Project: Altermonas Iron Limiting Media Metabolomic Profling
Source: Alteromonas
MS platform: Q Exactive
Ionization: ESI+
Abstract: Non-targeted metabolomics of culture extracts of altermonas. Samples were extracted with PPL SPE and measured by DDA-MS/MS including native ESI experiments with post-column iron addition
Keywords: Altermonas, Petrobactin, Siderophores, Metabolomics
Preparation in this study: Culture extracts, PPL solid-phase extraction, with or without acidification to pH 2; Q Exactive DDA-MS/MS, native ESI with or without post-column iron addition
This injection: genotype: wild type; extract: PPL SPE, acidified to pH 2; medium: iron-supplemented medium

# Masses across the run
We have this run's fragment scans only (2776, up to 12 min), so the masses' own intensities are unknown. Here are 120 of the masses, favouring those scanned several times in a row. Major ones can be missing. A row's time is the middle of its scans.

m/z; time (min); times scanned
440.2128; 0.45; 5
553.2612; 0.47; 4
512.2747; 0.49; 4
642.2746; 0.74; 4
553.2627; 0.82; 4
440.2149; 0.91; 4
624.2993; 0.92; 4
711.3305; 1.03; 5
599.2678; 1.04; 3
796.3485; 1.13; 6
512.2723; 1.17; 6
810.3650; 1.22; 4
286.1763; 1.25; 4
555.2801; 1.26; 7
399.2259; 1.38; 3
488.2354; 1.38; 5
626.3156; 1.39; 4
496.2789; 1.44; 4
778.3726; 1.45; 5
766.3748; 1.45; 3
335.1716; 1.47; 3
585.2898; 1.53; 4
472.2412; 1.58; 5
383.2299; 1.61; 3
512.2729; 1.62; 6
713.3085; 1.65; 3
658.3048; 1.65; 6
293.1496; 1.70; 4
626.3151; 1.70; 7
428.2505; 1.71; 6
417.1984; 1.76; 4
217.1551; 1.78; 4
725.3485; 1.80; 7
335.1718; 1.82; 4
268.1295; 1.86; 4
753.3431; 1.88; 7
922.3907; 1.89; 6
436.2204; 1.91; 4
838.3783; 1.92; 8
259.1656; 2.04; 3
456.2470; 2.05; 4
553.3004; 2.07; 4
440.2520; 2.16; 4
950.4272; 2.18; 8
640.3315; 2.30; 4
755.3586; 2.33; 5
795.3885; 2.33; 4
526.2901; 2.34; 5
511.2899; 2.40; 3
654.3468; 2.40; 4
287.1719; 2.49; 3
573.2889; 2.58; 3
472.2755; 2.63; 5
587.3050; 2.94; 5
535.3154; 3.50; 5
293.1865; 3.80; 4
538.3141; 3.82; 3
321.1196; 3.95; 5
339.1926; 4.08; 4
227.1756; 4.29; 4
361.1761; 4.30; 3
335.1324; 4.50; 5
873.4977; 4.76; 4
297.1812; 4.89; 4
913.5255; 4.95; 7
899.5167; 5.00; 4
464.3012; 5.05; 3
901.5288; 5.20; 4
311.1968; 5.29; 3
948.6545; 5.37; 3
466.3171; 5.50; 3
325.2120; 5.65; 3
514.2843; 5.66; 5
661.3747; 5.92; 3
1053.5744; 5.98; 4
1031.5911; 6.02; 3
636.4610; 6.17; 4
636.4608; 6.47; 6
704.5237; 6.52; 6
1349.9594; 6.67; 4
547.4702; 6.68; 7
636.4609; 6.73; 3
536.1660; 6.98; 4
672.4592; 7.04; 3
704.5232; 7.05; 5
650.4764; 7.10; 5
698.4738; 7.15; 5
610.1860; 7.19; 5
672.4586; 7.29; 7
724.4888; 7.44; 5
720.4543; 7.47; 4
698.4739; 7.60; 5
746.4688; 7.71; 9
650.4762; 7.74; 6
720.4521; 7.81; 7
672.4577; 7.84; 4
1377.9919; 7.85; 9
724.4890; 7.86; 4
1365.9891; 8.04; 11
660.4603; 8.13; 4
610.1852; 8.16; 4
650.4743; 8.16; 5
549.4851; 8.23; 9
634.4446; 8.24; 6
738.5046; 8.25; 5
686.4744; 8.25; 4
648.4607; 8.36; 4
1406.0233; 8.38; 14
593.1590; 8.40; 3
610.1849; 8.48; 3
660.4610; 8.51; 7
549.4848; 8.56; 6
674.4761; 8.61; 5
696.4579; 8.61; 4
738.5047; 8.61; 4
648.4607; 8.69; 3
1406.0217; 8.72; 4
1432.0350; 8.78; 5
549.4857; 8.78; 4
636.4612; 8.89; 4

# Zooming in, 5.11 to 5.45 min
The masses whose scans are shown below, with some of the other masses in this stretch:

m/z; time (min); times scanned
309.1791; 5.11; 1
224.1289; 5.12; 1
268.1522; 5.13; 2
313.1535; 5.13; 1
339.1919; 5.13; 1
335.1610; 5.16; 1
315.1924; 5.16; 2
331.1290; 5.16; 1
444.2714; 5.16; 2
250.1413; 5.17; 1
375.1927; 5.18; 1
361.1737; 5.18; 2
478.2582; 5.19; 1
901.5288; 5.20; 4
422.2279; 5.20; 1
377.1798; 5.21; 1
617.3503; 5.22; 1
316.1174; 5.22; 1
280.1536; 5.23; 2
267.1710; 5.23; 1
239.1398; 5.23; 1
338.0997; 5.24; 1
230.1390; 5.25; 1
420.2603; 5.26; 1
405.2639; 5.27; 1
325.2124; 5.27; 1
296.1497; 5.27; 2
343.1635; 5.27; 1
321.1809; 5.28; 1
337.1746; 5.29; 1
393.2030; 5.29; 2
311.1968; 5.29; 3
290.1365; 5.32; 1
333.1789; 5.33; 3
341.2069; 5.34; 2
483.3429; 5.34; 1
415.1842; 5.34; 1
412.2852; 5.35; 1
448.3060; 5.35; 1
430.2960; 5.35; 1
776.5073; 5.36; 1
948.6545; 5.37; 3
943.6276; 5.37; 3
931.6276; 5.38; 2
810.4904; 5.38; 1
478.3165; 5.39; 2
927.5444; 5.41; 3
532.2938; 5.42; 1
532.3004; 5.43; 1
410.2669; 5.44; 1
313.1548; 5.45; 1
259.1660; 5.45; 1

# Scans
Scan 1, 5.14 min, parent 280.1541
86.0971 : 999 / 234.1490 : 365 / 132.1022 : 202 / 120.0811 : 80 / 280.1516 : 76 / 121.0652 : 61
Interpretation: Ion formula C15H22NO4+; adduct and structure open. Estimated probability 1.00. Class: Carboxylic acids and derivatives.
Assigned peaks:
- m/z 86.0971 C5H12N+
- m/z 120.0811 C8H10N+
- m/z 121.0652 C8H9O+
- m/z 132.1022 C6H14NO2+
- m/z 234.1490 C14H20NO2+ loss of CH2O2
- m/z 280.1516 C15H22NO4+ precursor

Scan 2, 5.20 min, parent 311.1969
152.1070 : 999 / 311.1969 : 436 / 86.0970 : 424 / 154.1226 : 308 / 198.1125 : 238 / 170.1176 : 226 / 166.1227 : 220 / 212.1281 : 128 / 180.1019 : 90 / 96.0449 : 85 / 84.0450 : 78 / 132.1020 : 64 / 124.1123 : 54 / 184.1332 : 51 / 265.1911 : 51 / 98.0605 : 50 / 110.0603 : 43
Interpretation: Ion formula C16H27N2O4+; adduct and structure open. Estimated probability 0.98. Class: Carboxylic acids and derivatives.
Assigned peaks:
- m/z 84.0450 C4H6NO+
- m/z 86.0970 C5H12N+
- m/z 96.0449 C5H6NO+
- m/z 98.0605 C5H8NO+
- m/z 110.0603 C6H8NO+
- m/z 124.1123 C8H14N+
- m/z 132.1020 C6H14NO2+
- m/z 152.1070 C9H14NO+
- m/z 154.1226 C9H16NO+
- m/z 166.1227 C10H16NO+
- m/z 170.1176 C9H16NO2+
- m/z 180.1019 C10H14NO2+
- m/z 184.1332 C10H18NO2+
- m/z 198.1125 C10H16NO3+
- m/z 212.1281 C11H18NO3+ loss of C5H9NO
- m/z 265.1911 C15H25N2O2+ loss of CH2O2
- m/z 311.1969 C16H27N2O4+ precursor

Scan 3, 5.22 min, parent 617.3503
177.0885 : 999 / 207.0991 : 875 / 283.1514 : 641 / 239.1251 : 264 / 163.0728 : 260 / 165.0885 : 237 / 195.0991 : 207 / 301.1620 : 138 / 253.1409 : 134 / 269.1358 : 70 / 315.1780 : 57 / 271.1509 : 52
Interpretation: Ion formula probably C23H45N12O8+. Estimated probability 0.60.
Assigned peaks:
- m/z 163.0728 C6H7N6+
- m/z 165.0885 C6H9N6+
- m/z 177.0885 C7H9N6+
- m/z 195.0991 C7H11N6O+
- m/z 207.0991 C8H11N6O+
- m/z 253.1409 C10H17N6O2+
Chance of each structure for C23H44N12O8 [M+H]+:
- COCN(COC)c1nc(NCNc2nc(N(COC)COC)nc(N(COC)COC)n2)nc(N(COC)COC)n1: 0.21
- other: 0.79

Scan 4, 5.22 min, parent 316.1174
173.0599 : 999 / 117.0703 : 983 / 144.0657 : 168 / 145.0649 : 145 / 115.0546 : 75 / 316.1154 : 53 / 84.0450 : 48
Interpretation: Ion formula probably C17H18NO5+. A better scan would help confirm this. Estimated probability 0.74.
Assigned peaks:
- m/z 84.0450 C4H6NO+
- m/z 115.0546 C9H7+
- m/z 117.0703 C9H9+
- m/z 144.0657 C6H10NO3+
- m/z 145.0649 C10H9O+
- m/z 173.0599 C11H9O2+
- m/z 316.1154 C17H18NO5+ precursor

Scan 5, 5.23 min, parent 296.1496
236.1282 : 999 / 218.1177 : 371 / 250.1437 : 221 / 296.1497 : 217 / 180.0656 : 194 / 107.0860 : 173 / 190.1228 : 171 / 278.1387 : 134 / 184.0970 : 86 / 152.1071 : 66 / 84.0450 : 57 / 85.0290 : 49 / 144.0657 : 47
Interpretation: Ion formula C15H22NO5+; adduct and structure open. Estimated probability 1.00. Class: Carboxylic acids and derivatives.
Assigned peaks:
- m/z 84.0450 C4H6NO+
- m/z 85.0290 C4H5O2+
- m/z 107.0860 C8H11+
- m/z 144.0657 C6H10NO3+
- m/z 152.1071 C9H14NO+
- m/z 180.0656 C9H10NO3+
- m/z 184.0970 C9H14NO3+
- m/z 190.1228 C12H16NO+
- m/z 218.1177 C13H16NO2+ loss of C2H6O3
- m/z 236.1282 C13H18NO3+ loss of C2H4O2
- m/z 250.1437 C14H20NO3+ loss of CH2O2
- m/z 278.1387 C15H20NO4+ loss of H2O
- m/z 296.1497 C15H22NO5+ precursor

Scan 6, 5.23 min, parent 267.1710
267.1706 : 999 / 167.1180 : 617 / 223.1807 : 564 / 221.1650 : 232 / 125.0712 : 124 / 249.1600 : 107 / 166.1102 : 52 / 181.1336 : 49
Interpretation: Ion formula C14H23N2O3+; adduct and structure open. Estimated probability 0.99. Class: Diazines.
Assigned peaks:
- m/z 125.0712 C6H9N2O+
- m/z 167.1180 C9H15N2O+
- m/z 181.1336 C10H17N2O+ loss of C4H6O2
- m/z 221.1650 C13H21N2O+ loss of CH2O2
- m/z 223.1807 C13H23N2O+ loss of CO2
- m/z 249.1600 C14H21N2O2+ loss of H2O
- m/z 267.1706 C14H23N2O3+ precursor

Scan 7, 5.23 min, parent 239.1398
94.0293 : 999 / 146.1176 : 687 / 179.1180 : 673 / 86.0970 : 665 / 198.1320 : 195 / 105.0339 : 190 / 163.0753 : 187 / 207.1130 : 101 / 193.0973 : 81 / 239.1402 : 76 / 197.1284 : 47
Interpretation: Ion formula probably C12H19N2O3+. Estimated probability 0.51.
Assigned peaks:
- m/z 86.0970 C5H12N+
- m/z 94.0293 C5H4NO+
- m/z 105.0339 C7H5O+
- m/z 146.1176 C7H16NO2+ loss of C5H3NO
- m/z 163.0753 C10H11O2+ loss of C2H8N2O
- m/z 179.1180 C10H15N2O+ loss of C2H4O2
- m/z 193.0973 C10H13N2O2+ loss of C2H6O
- m/z 197.1284 C10H17N2O2+ loss of C2H2O
- m/z 207.1130 C11H15N2O2+ loss of CH4O
- m/z 239.1402 C12H19N2O3+ precursor

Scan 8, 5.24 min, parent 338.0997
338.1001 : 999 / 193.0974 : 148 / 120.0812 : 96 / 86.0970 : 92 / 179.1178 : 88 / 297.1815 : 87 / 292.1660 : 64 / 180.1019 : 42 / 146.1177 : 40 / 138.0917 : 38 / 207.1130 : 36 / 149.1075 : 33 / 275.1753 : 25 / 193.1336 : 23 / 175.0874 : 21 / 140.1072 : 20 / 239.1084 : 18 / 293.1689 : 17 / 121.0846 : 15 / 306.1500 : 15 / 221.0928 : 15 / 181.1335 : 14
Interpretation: Ion formula probably C17H17NNaO5+. Another ion of the same compound would help confirm this.

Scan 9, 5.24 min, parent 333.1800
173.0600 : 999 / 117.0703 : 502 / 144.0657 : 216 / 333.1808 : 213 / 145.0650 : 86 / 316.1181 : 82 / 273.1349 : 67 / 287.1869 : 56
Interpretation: Ion formula probably C16H26N2NaO4+. Another ion of the same compound would help confirm this. Estimated probability 0.86.
Assigned peaks:
- m/z 117.0703 C9H9+
- m/z 144.0657 C6H10NO3+
- m/z 145.0650 C10H9O+
- m/z 173.0600 C11H9O2+
- m/z 333.1808 C16H26N2NaO4+ precursor

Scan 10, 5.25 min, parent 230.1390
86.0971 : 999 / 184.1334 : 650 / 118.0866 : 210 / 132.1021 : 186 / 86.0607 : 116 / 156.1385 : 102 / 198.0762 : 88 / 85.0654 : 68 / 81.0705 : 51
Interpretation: Likely formula C11H19NO4 ([M+H]+, ion C11H20NO4+). Estimated probability 0.98. Class: Carboxylic acids and derivatives.
Assigned peaks:
- m/z 81.0705 C6H9+
- m/z 85.0654 C5H9O+
- m/z 86.0607 C4H8NO+
- m/z 86.0971 C5H12N+
- m/z 118.0866 C5H12NO2+
- m/z 132.1021 C6H14NO2+ loss of C5H6O2
- m/z 156.1385 C9H18NO+ loss of C2H2O3
- m/z 184.1334 C10H18NO2+ loss of CH2O2

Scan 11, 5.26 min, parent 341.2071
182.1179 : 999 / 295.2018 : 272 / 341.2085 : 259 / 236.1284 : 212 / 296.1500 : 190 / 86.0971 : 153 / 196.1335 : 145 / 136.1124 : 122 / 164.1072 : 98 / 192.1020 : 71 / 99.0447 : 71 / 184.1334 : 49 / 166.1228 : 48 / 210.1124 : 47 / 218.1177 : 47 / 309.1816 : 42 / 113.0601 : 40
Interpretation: Likely formula C17H28N2O5 ([M+H]+, ion C17H29N2O5+). Estimated probability 0.81. Class: Carboxylic acids and derivatives.
Assigned peaks:
- m/z 86.0971 C5H12N+
- m/z 99.0447 C5H7O2+
- m/z 113.0601 C6H9O2+
- m/z 136.1124 C9H14N+
- m/z 164.1072 C10H14NO+
- m/z 166.1228 C10H16NO+
- m/z 182.1179 C10H16NO2+
- m/z 184.1334 C10H18NO2+
- m/z 192.1020 C11H14NO2+
- m/z 196.1335 C11H18NO2+
- m/z 210.1124 C11H16NO3+
- m/z 236.1284 C13H18NO3+
- m/z 295.2018 C16H27N2O3+ loss of CH2O2
- m/z 296.1500 C15H22NO5+ loss of C2H7N
- m/z 309.1816 C16H25N2O4+ loss of CH4O
- m/z 341.2085 C17H29N2O5+ precursor

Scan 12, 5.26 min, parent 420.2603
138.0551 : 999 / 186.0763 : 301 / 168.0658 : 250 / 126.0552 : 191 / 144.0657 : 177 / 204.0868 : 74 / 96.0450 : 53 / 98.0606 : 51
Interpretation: Likely formula C20H37NO8 ([M+H]+, ion C20H38NO8+). Estimated probability 0.73.
Assigned peaks:
- m/z 96.0450 C5H6NO+
- m/z 98.0606 C5H8NO+
- m/z 126.0552 C6H8NO2+
- m/z 138.0551 C7H8NO2+
- m/z 144.0657 C6H10NO3+
- m/z 168.0658 C8H10NO3+
- m/z 186.0763 C8H12NO4+
- m/z 204.0868 C8H14NO5+
Chance of each structure for C20H37NO8 [M+H]+:
- CC(=O)N(C(=O)CCCCCCCCCCCO)C1C(O)OC(CO)C(O)C1O (in silico): 0.12
- CC(=O)NC1C(OCCCCCCCCCCCC(=O)O)OC(CO)C(O)C1O (in silico): 0.03
- other: 0.85

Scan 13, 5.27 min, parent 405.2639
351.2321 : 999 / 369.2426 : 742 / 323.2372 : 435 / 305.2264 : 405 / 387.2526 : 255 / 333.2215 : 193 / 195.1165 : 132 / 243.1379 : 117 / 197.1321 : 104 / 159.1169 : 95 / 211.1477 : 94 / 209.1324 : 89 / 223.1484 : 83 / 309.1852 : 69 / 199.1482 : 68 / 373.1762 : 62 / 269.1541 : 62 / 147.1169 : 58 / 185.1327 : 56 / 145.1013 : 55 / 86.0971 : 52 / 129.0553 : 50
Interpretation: Level 2: 3a-7,12-diketo-cholanic-acid | C24H36O5 | [M+H]+ | CC(CCC(=O)O)C1CCC2C3C(=O)CC4CC(O)CCC4(C)C3CC(=O)C12C. Belongs to Lipids and lipid-like molecules / Steroids and steroid derivatives.
Assigned peaks:
- m/z 145.1013 C11H13+
- m/z 147.1169 C11H15+
- m/z 159.1169 C12H15+
- m/z 185.1327 C14H17+
- m/z 195.1165 C15H15+
- m/z 197.1321 C15H17+
- m/z 199.1482 C15H19+
- m/z 209.1324 C16H17+
- m/z 211.1477 C16H19+
- m/z 243.1379 C16H19O2+
- m/z 305.2264 C23H29+
- m/z 309.1852 C21H25O2+
- m/z 323.2372 C23H31O+
- m/z 333.2215 C24H29O+
- m/z 351.2321 C24H31O2+ loss of 3 H2O
- m/z 369.2426 C24H33O3+ loss of 2 H2O
- m/z 387.2526 C24H35O4+ loss of H2O

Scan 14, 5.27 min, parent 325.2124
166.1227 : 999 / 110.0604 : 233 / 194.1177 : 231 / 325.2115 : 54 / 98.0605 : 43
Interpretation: Ion formula C17H29N2O4+; adduct and structure open. Estimated probability 0.99. Class: Carboxylic acids and derivatives.
Assigned peaks:
- m/z 98.0605 C5H8NO+
- m/z 110.0604 C6H8NO+
- m/z 166.1227 C10H16NO+
- m/z 194.1177 C11H16NO2+
- m/z 325.2115 C17H29N2O4+ precursor

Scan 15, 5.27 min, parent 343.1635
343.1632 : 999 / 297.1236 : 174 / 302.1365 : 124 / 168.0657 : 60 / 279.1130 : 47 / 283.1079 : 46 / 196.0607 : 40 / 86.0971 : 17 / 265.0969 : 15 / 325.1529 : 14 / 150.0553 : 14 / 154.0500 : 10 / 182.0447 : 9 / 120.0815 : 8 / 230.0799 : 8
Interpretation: Ion formula probably C17H24N2NaO4+. Another ion of the same compound would help confirm this.

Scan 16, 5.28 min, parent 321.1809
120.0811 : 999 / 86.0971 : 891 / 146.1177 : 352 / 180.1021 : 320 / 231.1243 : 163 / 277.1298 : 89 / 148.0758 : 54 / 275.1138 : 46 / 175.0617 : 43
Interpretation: Likely formula C17H24N2O4 ([M+H]+, ion C17H25N2O4+). Estimated probability 0.89. Class: Carboxylic acids and derivatives.
Assigned peaks:
- m/z 86.0971 C5H12N+
- m/z 120.0811 C8H10N+
- m/z 146.1177 C7H16NO2+
- m/z 148.0758 C9H10NO+
- m/z 180.1021 C10H14NO2+
Chance of each structure for C17H24N2O4 [M+H]+:
- COC(=O)C(Cc1ccccc1)NC(=O)C(CC(C)C)NC=O: 0.44
- CC(=O)NC(Cc1ccccc1)C(=O)NC(CC(C)C)C(=O)O: 0.04
- other: 0.52

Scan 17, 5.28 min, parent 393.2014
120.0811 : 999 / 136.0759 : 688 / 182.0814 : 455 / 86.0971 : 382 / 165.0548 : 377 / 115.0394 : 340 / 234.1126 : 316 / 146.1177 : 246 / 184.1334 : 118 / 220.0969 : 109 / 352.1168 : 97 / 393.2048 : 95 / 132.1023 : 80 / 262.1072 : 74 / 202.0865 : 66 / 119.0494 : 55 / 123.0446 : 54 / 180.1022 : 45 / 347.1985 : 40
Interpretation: Likely formula C20H28N2O6 ([M+H]+, ion C20H29N2O6+). Estimated probability 0.99. Class: Carboxylic acids and derivatives.
Assigned peaks:
- m/z 86.0971 C5H12N+
- m/z 115.0394 C5H7O3+
- m/z 119.0494 C8H7O+
- m/z 120.0811 C8H10N+
- m/z 123.0446 C7H7O2+
- m/z 132.1023 C6H14NO2+
- m/z 136.0759 C8H10NO+
- m/z 146.1177 C7H16NO2+
- m/z 165.0548 C9H9O3+
- m/z 180.1022 C10H14NO2+
- m/z 182.0814 C9H12NO3+
- m/z 184.1334 C10H18NO2+
- m/z 202.0865 C12H12NO2+
- m/z 220.0969 C12H14NO3+
- m/z 234.1126 C13H16NO3+
- m/z 262.1072 C14H16NO4+
- m/z 347.1985 C19H27N2O4+ loss of CH2O2
- m/z 393.2048 C20H29N2O6+ precursor

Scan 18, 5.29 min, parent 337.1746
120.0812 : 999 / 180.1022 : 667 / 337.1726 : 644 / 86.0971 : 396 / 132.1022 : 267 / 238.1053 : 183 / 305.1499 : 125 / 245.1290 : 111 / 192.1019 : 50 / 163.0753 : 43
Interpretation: Likely formula C15H26N2O5 ([M+Na]+, ion C15H26N2NaO5+). Estimated probability 0.89. Class: Carboxylic acids and derivatives. A better scan would help confirm this.
Assigned peaks:
- m/z 86.0971 C5H12N+
- m/z 120.0812 C8H10N+
- m/z 132.1022 C6H14NO2+
- m/z 163.0753 C10H11O2+
- m/z 180.1022 C10H14NO2+
- m/z 192.1019 C11H14NO2+
- m/z 238.1053 C10H17NNaO4+ loss of C5H9NO
- m/z 245.1290 C14H17N2O2+
- m/z 337.1726 C15H26N2NaO5+ precursor

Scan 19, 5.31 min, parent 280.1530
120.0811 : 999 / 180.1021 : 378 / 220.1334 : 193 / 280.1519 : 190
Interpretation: Ion formula C15H22NO4+; adduct and structure open. Estimated probability 1.00. Class: Carboxylic acids and derivatives.
Assigned peaks:
- m/z 120.0811 C8H10N+
- m/z 180.1021 C10H14NO2+
- m/z 220.1334 C13H18NO2+ loss of C2H4O2
- m/z 280.1519 C15H22NO4+ precursor

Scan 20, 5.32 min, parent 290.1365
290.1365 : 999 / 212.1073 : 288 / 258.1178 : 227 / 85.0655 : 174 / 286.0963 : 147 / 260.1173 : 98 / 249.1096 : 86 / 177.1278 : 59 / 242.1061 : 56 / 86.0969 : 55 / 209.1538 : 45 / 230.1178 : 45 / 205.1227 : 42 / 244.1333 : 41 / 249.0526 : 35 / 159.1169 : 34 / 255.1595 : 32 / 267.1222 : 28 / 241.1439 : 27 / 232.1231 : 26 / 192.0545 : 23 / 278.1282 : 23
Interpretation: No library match. No confident formula. Low-mass fragments fit 159.1169 C12H15+, 86.0969 C5H12N+, 85.0655 C5H9O+. Commonly read as 86.0969 (leucine or isoleucine immonium), though other structures fit.

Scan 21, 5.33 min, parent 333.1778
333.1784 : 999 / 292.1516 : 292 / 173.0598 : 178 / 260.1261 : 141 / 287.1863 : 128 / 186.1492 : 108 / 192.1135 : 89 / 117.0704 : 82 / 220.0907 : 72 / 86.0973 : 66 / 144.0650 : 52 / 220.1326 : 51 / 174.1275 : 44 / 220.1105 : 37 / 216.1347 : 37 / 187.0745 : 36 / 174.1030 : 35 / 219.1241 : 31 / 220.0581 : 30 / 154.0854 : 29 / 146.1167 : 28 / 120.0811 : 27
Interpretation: Ion formula probably C16H26N2NaO4+. Another ion of the same compound would help confirm this. Estimated probability 0.84.
Assigned peaks:
- m/z 86.0973 C5H12N+
- m/z 117.0704 C9H9+
- m/z 120.0811 C8H10N+
- m/z 144.0650 C6H10NO3+
- m/z 173.0598 C11H9O2+
- m/z 174.1275 C12H16N+
- m/z 186.1492 C10H20NO2+
- m/z 220.0581 C9H11NNaO4+
- m/z 220.1326 C13H18NO2+
- m/z 260.1261 C13H19NNaO3+ loss of C3H7NO
- m/z 292.1516 C14H23NNaO4+ loss of C2H3N
- m/z 333.1784 C16H26N2NaO4+ precursor

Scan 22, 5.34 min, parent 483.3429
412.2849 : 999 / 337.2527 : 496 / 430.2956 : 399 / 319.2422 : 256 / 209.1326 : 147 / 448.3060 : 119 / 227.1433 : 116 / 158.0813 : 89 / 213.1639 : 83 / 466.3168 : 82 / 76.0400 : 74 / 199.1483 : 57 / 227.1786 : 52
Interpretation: C26H43NO6, seen as [M+NH4]+. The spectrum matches glycocholic acid, CC(CCC(=O)NCC(=O)O)C1CCC2C3C(O)CC4CC(O)CCC4(C)C3CC(O)C12C (MSI level 2). Compound class: Steroids and steroid derivatives.
Assigned peaks:
- m/z 76.0400 C2H6NO2+
- m/z 158.0813 C7H12NO3+
- m/z 199.1483 C15H19+
- m/z 209.1326 C16H17+
- m/z 213.1639 C16H21+
- m/z 227.1433 C16H19O+
- m/z 319.2422 C24H31+
- m/z 337.2527 C24H33O+
- m/z 412.2849 C26H38NO3+
- m/z 430.2956 C26H40NO4+ loss of 2 H2O + NH3

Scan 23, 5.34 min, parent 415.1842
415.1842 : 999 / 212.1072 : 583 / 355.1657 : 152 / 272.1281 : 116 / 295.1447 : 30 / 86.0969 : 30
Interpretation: Elutes with scan 17, and together they fit one molecule, C20H28N2O6, as [M+H]+ there and [M+Na]+ here. The ion is then C20H28N2NaO6+.
Assigned peaks:
- m/z 86.0969 C5H12N+
- m/z 212.1072 C14H14NO+
- m/z 272.1281 C16H18NO3+
- m/z 295.1447 C18H19N2O2+
- m/z 355.1657 C20H23N2O4+
- m/z 415.1842 C20H28N2NaO6+ precursor

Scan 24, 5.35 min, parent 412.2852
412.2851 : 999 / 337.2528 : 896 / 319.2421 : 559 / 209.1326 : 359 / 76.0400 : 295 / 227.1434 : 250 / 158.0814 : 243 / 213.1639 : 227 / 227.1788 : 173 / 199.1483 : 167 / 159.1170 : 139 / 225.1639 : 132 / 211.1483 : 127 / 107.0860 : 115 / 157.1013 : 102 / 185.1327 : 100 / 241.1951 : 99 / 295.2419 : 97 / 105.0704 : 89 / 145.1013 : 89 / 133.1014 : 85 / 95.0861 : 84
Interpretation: Ion formula C26H38NO3+; adduct and structure open. Estimated probability 0.99. Class: Steroids and steroid derivatives. May be an in-source fragment.
Assigned peaks:
- m/z 76.0400 C2H6NO2+
- m/z 95.0861 C7H11+
- m/z 105.0704 C8H9+
- m/z 107.0860 C8H11+
- m/z 133.1014 C10H13+
- m/z 145.1013 C11H13+
- m/z 157.1013 C12H13+
- m/z 158.0814 C7H12NO3+
- m/z 159.1170 C12H15+
- m/z 185.1327 C14H17+
- m/z 199.1483 C15H19+
- m/z 209.1326 C16H17+
- m/z 211.1483 C16H19+
- m/z 213.1639 C16H21+
- m/z 225.1639 C17H21+
- m/z 227.1434 C16H19O+
- m/z 227.1788 C17H23+
- m/z 241.1951 C18H25+
- m/z 295.2419 C22H31+
- m/z 319.2421 C24H31+ loss of C2H7NO3
- m/z 337.2528 C24H33O+ loss of C2H5NO2
- m/z 412.2851 C26H38NO3+ precursor

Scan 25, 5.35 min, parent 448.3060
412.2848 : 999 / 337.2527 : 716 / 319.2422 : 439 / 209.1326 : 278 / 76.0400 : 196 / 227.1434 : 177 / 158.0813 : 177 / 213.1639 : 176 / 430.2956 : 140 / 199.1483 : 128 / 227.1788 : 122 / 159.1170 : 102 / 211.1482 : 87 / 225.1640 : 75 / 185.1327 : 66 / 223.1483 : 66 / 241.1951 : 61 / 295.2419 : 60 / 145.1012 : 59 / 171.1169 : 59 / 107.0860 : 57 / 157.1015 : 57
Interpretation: Comes out with scan 22, and the two masses fit one molecule, C26H43NO6, as [M+NH4]+ there and [M+H-H2O]+ here. So this ion is probably C26H42NO5+.
Assigned peaks:
- m/z 76.0400 C2H6NO2+
- m/z 107.0860 C8H11+
- m/z 145.1012 C11H13+
- m/z 157.1015 C12H13+
- m/z 158.0813 C7H12NO3+
- m/z 159.1170 C12H15+
- m/z 171.1169 C13H15+
- m/z 185.1327 C14H17+
- m/z 199.1483 C15H19+
- m/z 209.1326 C16H17+
- m/z 211.1482 C16H19+
- m/z 213.1639 C16H21+
- m/z 223.1483 C17H19+
- m/z 225.1640 C17H21+
- m/z 227.1434 C16H19O+
- m/z 227.1788 C17H23+
- m/z 241.1951 C18H25+
- m/z 295.2419 C22H31+
- m/z 319.2422 C24H31+
- m/z 337.2527 C24H33O+
- m/z 412.2848 C26H38NO3+ loss of 2 H2O
- m/z 430.2956 C26H40NO4+ loss of H2O

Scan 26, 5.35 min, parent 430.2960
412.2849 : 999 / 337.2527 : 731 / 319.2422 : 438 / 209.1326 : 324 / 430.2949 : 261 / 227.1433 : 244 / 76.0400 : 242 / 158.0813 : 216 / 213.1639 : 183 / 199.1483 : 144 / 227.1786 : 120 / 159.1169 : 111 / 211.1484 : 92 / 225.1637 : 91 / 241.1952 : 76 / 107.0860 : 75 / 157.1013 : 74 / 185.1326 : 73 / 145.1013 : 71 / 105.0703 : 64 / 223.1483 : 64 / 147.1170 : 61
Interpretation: Comes out with scan 22, and the two masses fit one molecule, C26H43NO6, as [M+NH4]+ there and [M+H-2H2O]+ here. The ion is then C26H40NO4+.
Assigned peaks:
- m/z 76.0400 C2H6NO2+
- m/z 105.0703 C8H9+
- m/z 107.0860 C8H11+
- m/z 145.1013 C11H13+
- m/z 147.1170 C11H15+
- m/z 157.1013 C12H13+
- m/z 158.0813 C7H12NO3+
- m/z 159.1169 C12H15+
- m/z 185.1326 C14H17+
- m/z 199.1483 C15H19+
- m/z 209.1326 C16H17+
- m/z 211.1484 C16H19+
- m/z 213.1639 C16H21+
- m/z 223.1483 C17H19+
- m/z 225.1637 C17H21+
- m/z 227.1433 C16H19O+
- m/z 241.1952 C18H25+
- m/z 319.2422 C24H31+
- m/z 337.2527 C24H33O+ loss of C2H7NO3
- m/z 412.2849 C26H38NO3+ loss of H2O
- m/z 430.2949 C26H40NO4+ precursor

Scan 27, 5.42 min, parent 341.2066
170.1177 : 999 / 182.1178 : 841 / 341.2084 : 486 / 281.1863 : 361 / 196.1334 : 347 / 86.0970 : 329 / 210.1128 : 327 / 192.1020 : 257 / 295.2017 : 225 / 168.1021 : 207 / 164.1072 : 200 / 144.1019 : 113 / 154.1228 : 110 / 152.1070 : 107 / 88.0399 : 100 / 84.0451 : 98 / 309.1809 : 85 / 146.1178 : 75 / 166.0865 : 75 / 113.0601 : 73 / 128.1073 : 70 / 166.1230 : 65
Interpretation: Likely formula C17H28N2O5 ([M+H]+, ion C17H29N2O5+). Estimated probability 0.94. Class: Carboxylic acids and derivatives.
Assigned peaks:
- m/z 84.0451 C4H6NO+
- m/z 86.0970 C5H12N+
- m/z 88.0399 C3H6NO2+
- m/z 113.0601 C6H9O2+
- m/z 128.1073 C7H14NO+
- m/z 144.1019 C7H14NO2+
- m/z 146.1178 C7H16NO2+
- m/z 152.1070 C9H14NO+
- m/z 154.1228 C9H16NO+
- m/z 164.1072 C10H14NO+
- m/z 166.0865 C9H12NO2+
- m/z 166.1230 C10H16NO+
- m/z 168.1021 C9H14NO2+
- m/z 170.1177 C9H16NO2+
- m/z 182.1178 C10H16NO2+
- m/z 192.1020 C11H14NO2+
- m/z 196.1334 C11H18NO2+
- m/z 210.1128 C11H16NO3+
- m/z 281.1863 C15H25N2O3+ loss of C2H4O2
- m/z 295.2017 C16H27N2O3+ loss of CH2O2
- m/z 309.1809 C16H25N2O4+ loss of CH4O
- m/z 341.2084 C17H29N2O5+ precursor
Chance of each structure for C17H28N2O5 [M+H]+:
- Perindoprilat, CCCC(NC(C)C(=O)N1C(C(=O)O)CC2CCCCC21)C(=O)O: 0.10
- other: 0.90

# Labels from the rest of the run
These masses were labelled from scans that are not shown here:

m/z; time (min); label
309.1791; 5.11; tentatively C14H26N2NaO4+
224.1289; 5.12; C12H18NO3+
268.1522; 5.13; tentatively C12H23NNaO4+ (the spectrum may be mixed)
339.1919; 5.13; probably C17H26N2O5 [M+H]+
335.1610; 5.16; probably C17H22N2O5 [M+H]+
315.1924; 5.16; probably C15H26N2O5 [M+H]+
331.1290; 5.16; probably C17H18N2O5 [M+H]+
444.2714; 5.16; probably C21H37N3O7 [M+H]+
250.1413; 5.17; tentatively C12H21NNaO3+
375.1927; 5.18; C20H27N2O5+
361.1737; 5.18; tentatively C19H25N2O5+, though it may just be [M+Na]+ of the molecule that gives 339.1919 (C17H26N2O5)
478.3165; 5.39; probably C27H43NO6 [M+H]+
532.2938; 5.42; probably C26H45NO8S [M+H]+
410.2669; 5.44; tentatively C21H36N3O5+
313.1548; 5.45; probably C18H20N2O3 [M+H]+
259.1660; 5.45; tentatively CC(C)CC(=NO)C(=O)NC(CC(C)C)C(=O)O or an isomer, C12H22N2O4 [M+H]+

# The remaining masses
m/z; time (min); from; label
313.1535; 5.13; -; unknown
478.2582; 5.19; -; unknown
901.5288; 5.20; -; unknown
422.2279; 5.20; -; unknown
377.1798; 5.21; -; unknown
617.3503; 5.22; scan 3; tentatively C23H45N12O8+
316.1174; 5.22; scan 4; tentatively C17H18NO5+
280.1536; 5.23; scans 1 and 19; C15H22NO4+
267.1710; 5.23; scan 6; C14H23N2O3+
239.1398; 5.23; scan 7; tentatively C12H19N2O3+
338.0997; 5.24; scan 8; tentatively C17H17NNaO5+
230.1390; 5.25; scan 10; probably C11H19NO4 [M+H]+
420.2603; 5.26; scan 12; probably C20H37NO8 [M+H]+
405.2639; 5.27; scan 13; putatively 3a-7,12-diketo-cholanic-acid, C24H36O5 [M+H]+
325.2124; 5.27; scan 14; C17H29N2O4+
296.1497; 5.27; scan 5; C15H22NO5+
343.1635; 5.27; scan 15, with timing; probably [M+Na]+ of the molecule that gives 321.1809 (C17H24N2O4)
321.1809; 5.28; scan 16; probably C17H24N2O4 [M+H]+
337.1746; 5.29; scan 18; probably C15H26N2O5 [M+Na]+
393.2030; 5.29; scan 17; probably C20H28N2O6 [M+H]+
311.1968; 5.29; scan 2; C16H27N2O4+
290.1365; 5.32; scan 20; unknown
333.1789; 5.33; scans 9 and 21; tentatively C16H26N2NaO4+
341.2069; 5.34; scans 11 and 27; probably C17H28N2O5 [M+H]+
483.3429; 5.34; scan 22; putatively glycocholic acid, C26H43NO6 [M+NH4]+
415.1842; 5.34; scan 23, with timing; probably [M+Na]+ of the molecule that gives 393.2030 (C20H28N2O6)
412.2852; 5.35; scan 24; C26H38NO3+
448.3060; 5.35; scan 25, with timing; probably [M+H-H2O]+ of the molecule that gives 483.3429 (putatively glycocholic acid)
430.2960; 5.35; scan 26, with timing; probably [M+H-2H2O]+ of the molecule that gives 483.3429 (putatively glycocholic acid)
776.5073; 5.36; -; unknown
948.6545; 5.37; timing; probably [2M+NH4]+ of the molecule that gives 483.3429 (putatively glycocholic acid)
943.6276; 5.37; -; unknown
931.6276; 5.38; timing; probably [2M+H]+ of the molecule that gives 483.3429 (putatively glycocholic acid)
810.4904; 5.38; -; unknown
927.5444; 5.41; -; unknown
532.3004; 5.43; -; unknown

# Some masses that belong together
- At 5.28 min, 2 masses probably come from one molecule, C17H24N2O4: 321.1809 [M+H]+ and 343.1635 [M+Na]+.
- At 5.29 min, 2 masses probably come from one molecule, C20H28N2O6: 393.2030 [M+H]+ and 415.1842 [M+Na]+.
- At 5.34 min, 5 masses probably come from one molecule, putatively glycocholic acid (C26H43NO6): 483.3429 [M+NH4]+, 448.3060 [M+H-H2O]+, 430.2960 [M+H-2H2O]+, 931.6276 [2M+H]+ and 948.6545 [2M+NH4]+.